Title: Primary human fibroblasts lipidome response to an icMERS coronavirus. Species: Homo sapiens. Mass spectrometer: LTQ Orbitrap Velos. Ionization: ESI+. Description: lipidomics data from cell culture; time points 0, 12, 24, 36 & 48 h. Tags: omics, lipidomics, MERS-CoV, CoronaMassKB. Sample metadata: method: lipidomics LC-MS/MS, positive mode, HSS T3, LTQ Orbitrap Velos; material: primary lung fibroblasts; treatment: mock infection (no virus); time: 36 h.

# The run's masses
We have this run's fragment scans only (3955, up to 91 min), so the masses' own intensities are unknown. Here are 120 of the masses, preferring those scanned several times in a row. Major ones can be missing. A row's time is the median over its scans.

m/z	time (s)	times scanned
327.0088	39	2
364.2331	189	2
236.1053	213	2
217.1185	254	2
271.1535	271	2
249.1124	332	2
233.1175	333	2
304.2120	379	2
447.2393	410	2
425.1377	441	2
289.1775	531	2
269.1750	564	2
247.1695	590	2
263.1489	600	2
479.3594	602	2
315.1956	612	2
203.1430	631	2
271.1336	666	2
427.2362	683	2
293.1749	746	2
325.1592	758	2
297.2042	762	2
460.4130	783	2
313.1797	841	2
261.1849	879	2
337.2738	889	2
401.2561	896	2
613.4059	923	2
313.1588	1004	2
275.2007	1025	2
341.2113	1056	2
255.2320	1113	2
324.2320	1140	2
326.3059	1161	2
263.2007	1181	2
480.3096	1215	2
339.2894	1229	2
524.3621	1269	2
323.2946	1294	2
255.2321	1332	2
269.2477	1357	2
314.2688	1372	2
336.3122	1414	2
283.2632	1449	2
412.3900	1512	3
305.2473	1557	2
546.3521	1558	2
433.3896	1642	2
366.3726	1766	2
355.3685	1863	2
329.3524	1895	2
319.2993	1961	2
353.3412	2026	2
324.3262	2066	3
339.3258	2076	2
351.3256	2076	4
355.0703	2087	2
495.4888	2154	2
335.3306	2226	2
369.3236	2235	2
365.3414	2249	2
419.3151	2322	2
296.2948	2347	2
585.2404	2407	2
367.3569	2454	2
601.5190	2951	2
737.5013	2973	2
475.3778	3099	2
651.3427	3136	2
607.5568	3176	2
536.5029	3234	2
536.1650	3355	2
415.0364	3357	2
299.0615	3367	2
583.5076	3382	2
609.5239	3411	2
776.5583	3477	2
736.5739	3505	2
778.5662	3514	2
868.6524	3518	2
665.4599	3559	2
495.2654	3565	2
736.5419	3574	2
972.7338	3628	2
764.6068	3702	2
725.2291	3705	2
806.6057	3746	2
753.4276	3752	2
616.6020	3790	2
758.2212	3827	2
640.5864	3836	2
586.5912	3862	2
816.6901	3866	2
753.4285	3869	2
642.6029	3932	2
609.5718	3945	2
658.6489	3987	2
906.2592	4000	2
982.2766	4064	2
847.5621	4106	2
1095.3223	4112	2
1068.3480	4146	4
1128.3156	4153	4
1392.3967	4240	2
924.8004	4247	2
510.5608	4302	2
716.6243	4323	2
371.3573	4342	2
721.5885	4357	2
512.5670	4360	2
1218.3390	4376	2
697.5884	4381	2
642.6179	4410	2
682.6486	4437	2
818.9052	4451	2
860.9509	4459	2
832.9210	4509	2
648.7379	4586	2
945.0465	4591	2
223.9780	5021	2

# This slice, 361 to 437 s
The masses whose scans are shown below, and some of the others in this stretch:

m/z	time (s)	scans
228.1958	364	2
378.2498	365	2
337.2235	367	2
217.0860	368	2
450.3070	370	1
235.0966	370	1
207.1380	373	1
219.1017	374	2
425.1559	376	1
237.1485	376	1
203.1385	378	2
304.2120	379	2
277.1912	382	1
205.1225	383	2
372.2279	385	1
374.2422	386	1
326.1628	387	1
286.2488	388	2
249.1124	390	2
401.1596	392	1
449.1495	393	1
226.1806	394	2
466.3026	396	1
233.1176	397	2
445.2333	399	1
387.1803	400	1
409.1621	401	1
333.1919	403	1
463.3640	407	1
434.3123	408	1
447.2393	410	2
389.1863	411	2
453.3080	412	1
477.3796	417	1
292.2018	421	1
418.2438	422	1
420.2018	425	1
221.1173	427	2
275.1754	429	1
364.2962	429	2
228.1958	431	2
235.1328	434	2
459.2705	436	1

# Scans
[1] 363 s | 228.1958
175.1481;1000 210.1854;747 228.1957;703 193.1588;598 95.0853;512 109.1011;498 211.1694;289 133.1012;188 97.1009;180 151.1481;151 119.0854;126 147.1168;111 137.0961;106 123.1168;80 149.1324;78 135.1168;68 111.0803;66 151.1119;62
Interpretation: Assigned ions: 210.1854 C13H24NO+, 193.1588 C13H21O+, 175.1481 C13H19+. Ion formula C13H26NO2+; adduct and structure open. Likely class: Fatty Acyls.

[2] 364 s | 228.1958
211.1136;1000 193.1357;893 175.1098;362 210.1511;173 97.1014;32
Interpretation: Best ion formula, uncertain: C13H26NO2+. Some main peaks are unassigned, so the spectrum may be mixed.

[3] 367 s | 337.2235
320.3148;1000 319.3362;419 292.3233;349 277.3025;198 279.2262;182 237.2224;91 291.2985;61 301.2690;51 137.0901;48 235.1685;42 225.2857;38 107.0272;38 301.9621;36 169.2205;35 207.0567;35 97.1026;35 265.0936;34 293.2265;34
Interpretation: Best ion formula, uncertain: C17H29N4O3+. This scan alone may not settle the call. Some main peaks are unassigned, so the spectrum may be mixed.

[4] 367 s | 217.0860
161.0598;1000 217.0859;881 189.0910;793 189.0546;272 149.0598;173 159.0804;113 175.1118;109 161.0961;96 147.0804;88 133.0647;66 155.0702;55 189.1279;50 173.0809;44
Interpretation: Fragments: 189.0910 C12H13O2+, 161.0598 C10H9O2+. Ion formula C13H13O3+; adduct and structure open.

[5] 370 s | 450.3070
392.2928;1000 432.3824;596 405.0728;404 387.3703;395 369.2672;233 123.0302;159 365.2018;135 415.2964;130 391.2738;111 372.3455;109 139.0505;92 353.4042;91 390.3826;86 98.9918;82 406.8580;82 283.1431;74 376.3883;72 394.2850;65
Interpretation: Low-mass fragments fit 139.0505 C6H7N2O2+.

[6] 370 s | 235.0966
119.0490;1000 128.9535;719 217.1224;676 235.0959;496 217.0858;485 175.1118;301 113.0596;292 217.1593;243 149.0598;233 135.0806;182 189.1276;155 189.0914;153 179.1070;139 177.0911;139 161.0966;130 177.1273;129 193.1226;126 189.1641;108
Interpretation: Fragments: 217.0858 C13H13O3+, 119.0490 C8H7O+, 113.0596 C6H9O2+. Likely formula C13H14O4 ([M+H]+, ion C13H15O4+).

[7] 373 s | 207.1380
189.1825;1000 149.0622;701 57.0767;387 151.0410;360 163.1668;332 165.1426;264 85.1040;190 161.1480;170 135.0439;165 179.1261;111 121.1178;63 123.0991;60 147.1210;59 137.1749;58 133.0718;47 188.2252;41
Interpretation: Ion formula C13H19O2+; adduct and structure open. This scan alone may not settle the call. Some main peaks are unassigned, so the spectrum may be mixed.

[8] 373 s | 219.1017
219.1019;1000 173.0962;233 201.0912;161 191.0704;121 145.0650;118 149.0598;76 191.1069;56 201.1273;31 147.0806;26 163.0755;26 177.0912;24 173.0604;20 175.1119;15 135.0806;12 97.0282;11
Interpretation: Fragment formulas: 201.0912 C13H13O2+, 191.1069 C12H15O2+, 191.0704 C11H11O3+, 173.0962 C12H13O+, 149.0598 C9H9O2+, 145.0650 C10H9O+. Ion formula C13H15O3+; adduct and structure open.

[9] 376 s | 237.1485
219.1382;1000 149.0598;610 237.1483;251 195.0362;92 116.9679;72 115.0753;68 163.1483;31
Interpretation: Assigned ions: 219.1382 C14H19O2+, 149.0598 C9H9O2+, 115.0753 C6H11O2+. Ion formula C14H21O3+; adduct and structure open.

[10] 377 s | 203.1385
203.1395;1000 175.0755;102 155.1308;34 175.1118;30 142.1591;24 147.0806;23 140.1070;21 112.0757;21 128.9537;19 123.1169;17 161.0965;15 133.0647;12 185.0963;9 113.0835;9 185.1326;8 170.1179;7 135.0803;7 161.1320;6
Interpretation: Mass differences fit C3H9NO2 to 112.0757. Low-mass fragments fit 170.1179 C9H16NO2+, 140.1070 C8H14NO+, 112.0757 C6H10NO+.

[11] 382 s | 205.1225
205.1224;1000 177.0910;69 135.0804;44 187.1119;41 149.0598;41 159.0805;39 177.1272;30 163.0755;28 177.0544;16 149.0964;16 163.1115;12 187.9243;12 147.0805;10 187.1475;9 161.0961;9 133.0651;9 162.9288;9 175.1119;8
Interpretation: Ion formula C13H17O2+; adduct and structure open.

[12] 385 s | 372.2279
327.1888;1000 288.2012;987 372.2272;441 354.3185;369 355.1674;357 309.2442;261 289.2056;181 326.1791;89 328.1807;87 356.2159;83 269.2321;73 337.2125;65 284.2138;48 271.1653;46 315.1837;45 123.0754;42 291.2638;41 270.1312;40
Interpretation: Best ion formula, uncertain: C21H30N3O3+. This scan alone may not settle the call. Some main peaks are unassigned, so the spectrum may be mixed.

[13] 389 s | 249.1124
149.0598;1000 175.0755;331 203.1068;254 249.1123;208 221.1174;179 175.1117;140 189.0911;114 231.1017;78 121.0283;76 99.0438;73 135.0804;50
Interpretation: Assigned ions: 175.0755 C11H11O2+, 149.0598 C9H9O2+. Ion formula C14H17O4+; adduct and structure open.

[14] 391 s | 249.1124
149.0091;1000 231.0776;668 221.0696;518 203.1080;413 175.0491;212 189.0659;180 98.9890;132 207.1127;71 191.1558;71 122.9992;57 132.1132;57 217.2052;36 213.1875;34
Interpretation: Ion formula C14H17O4+; adduct and structure open. This scan alone may not settle the call. Some main peaks are unassigned, so the spectrum may be mixed.

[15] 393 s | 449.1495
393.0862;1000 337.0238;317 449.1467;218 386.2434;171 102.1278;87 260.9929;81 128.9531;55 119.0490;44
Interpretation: Ranked ion formulas (unconfirmed): C20H25N4O6S+, score 0.09. Mass differences fit C4H8 to 393.0862. Low-mass fragments fit 102.1278 C6H16N+.

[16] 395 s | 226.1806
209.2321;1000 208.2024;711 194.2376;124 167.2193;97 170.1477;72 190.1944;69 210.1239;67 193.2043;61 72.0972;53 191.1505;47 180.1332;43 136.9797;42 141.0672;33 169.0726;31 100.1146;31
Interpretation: Best ion formula, uncertain: C13H24NO2+. This scan alone may not settle the call. Some main peaks are unassigned, so the spectrum may be mixed.

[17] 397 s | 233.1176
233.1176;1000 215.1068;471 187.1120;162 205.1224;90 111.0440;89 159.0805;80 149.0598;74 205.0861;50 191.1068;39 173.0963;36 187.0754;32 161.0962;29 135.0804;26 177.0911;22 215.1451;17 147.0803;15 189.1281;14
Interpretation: Fragment formulas: 215.1068 C14H15O2+, 205.1224 C13H17O2+, 187.1120 C13H15O+, 111.0440 C6H7O2+. Ion formula C14H17O3+; adduct and structure open.

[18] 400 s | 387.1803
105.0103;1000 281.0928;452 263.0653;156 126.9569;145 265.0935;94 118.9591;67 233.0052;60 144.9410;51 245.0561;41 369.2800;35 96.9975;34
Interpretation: Best ion formula, uncertain: C22H27O6+. This scan alone may not settle the call. Some main peaks are unassigned, so the spectrum may be mixed.

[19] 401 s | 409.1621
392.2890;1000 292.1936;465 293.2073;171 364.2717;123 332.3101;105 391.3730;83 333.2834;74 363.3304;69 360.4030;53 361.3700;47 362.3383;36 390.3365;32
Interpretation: Best ion formula, uncertain: C22H26NaO6+. Another ion of the same compound would help confirm this.

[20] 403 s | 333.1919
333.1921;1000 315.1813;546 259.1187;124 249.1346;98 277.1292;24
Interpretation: Fragments: 315.1813 C17H23N4O2+, 277.1292 C13H17N4O3+, 259.1187 C13H15N4O2+, 249.1346 C12H17N4O2+. Likely formula C17H24N4O3 ([M+H]+, ion C17H25N4O3+).
Possible structures for C17H24N4O3 [M+H]+ (probability):
- CN(C)c1cc2c(cc1NC(=O)C(C)(C)C)n(C)c(=O)c(=O)n2C, p=0.13
- CC(C)c1cnc2c(c1NC(=O)C(C)(C)C)c(=O)n(C)c(=O)n2C, p=0.07
- CCCc1cnc2c(c1NC(=O)C(C)(C)C)c(=O)n(C)c(=O)n2C, p=0.05
- not listed, p=0.75

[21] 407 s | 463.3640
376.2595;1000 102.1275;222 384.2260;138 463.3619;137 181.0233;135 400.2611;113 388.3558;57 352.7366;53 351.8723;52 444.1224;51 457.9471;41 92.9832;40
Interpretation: Ranked ion formulas (unconfirmed): C26H47N4O3+, score 0.09. Low-mass fragments fit 102.1275 C6H16N+.

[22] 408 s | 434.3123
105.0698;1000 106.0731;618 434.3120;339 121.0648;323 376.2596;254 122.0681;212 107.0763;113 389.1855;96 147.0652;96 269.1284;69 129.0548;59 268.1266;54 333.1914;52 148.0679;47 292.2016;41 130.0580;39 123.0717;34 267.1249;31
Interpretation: Low-mass fragments fit 147.0652 C6H11O4+, 129.0548 C6H9O3+, 121.0648 C8H9O+, 105.0698 C8H9+.

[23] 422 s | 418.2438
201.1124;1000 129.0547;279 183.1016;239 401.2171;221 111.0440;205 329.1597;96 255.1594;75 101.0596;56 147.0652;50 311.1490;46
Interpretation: Fragments: 401.2171 C20H33O8+, 201.1124 C10H17O4+, 183.1016 C10H15O3+, 129.0547 C6H9O3+. [M+NH4]+ of C20H32O8. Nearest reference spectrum (AA-BD)2 cylic, C1CCCOC(=O)CCCCC(=O)OCCCCOC(=O)CCCCC(=O)O1; the fit is partial, so an isomer is as likely.

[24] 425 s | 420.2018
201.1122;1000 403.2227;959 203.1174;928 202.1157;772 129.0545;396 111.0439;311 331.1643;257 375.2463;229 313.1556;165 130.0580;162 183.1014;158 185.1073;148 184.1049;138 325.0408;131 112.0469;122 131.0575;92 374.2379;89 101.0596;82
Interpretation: Best ion formula, uncertain: C22H30NO7+. Another ion of the same compound would help confirm this. Some main peaks are unassigned, so the spectrum may be mixed.

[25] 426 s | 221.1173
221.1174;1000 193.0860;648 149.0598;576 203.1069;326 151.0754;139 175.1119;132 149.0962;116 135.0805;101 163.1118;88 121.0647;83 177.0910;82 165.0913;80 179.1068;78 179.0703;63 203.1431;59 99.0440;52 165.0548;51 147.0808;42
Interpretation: Assigned product ions: 203.1069 C13H15O2+, 193.0860 C11H13O3+, 151.0754 C9H11O2+, 149.0598 C9H9O2+. Ion formula C13H17O3+; adduct and structure open.

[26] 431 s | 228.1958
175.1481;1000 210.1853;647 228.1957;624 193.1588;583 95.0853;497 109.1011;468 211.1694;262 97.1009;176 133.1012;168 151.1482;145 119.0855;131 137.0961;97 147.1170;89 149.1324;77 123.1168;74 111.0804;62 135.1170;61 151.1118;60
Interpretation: Assigned ions: 210.1853 C13H24NO+, 175.1481 C13H19+. Ion formula C13H26NO2+; adduct and structure open. Likely class: Fatty Acyls.

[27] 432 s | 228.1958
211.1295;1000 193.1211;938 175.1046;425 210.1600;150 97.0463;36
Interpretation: Ion formula C13H26NO2+; adduct and structure open. This scan alone may not settle the call. Some main peaks are unassigned, so the spectrum may be mixed.

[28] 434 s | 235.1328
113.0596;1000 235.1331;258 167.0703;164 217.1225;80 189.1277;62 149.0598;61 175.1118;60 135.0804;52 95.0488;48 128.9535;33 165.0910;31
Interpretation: Peaks explained: 167.0703 C9H11O3+, 113.0596 C6H9O2+. Ion formula C14H19O3+; adduct and structure open.

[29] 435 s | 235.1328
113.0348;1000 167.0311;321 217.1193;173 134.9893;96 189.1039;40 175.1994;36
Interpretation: Ion formula C14H19O3+; adduct and structure open. This scan alone may not settle the call. Some main peaks are unassigned, so the spectrum may be mixed.

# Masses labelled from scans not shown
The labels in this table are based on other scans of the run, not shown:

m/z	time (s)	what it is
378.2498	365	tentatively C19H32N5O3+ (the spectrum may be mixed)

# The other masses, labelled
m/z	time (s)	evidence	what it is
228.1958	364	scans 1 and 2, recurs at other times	C13H26NO2+ (perhaps background, or a peak's tail)
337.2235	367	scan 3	tentatively C17H29N4O3+ (the spectrum may be mixed)
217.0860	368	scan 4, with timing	probably [M+H-H2O]+ of the molecule that gives 235.0966 (C13H14O4)
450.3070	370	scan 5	not assigned
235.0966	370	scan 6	probably C13H14O4 [M+H]+
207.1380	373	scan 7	probably C13H19O2+ (the spectrum may be mixed)
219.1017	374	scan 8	C13H15O3+
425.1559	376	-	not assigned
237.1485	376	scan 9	C14H21O3+
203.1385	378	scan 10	not assigned
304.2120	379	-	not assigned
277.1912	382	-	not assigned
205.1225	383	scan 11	C13H17O2+
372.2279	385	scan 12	tentatively C21H30N3O3+ (the spectrum may be mixed)
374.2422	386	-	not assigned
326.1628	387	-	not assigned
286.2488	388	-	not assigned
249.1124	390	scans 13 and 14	C14H17O4+
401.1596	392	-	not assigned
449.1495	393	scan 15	not assigned
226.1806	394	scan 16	tentatively C13H24NO2+ (the spectrum may be mixed)
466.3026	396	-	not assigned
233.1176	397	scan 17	C14H17O3+
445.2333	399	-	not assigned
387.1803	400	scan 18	tentatively C22H27O6+ (the spectrum may be mixed)
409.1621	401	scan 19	tentatively C22H26NaO6+
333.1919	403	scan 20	probably C17H24N4O3 [M+H]+
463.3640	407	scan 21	not assigned
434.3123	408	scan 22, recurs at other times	not assigned (perhaps background, or a peak's tail)
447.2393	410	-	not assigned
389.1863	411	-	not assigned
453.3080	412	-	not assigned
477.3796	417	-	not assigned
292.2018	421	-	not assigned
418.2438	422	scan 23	tentatively (AA-BD)2 cylic or an isomer, C20H32O8 [M+NH4]+, usually a lab contaminant
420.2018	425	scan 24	tentatively C22H30NO7+ (the spectrum may be mixed)
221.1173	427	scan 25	C13H17O3+
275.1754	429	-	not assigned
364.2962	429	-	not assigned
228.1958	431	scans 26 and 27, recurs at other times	C13H26NO2+ (perhaps background, or a peak's tail)
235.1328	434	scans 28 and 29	C14H19O3+
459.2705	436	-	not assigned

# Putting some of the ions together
- At 370 s, 2 masses probably come from one molecule, C13H14O4: 235.0966 [M+H]+ and 217.0860 [M+H-H2O]+.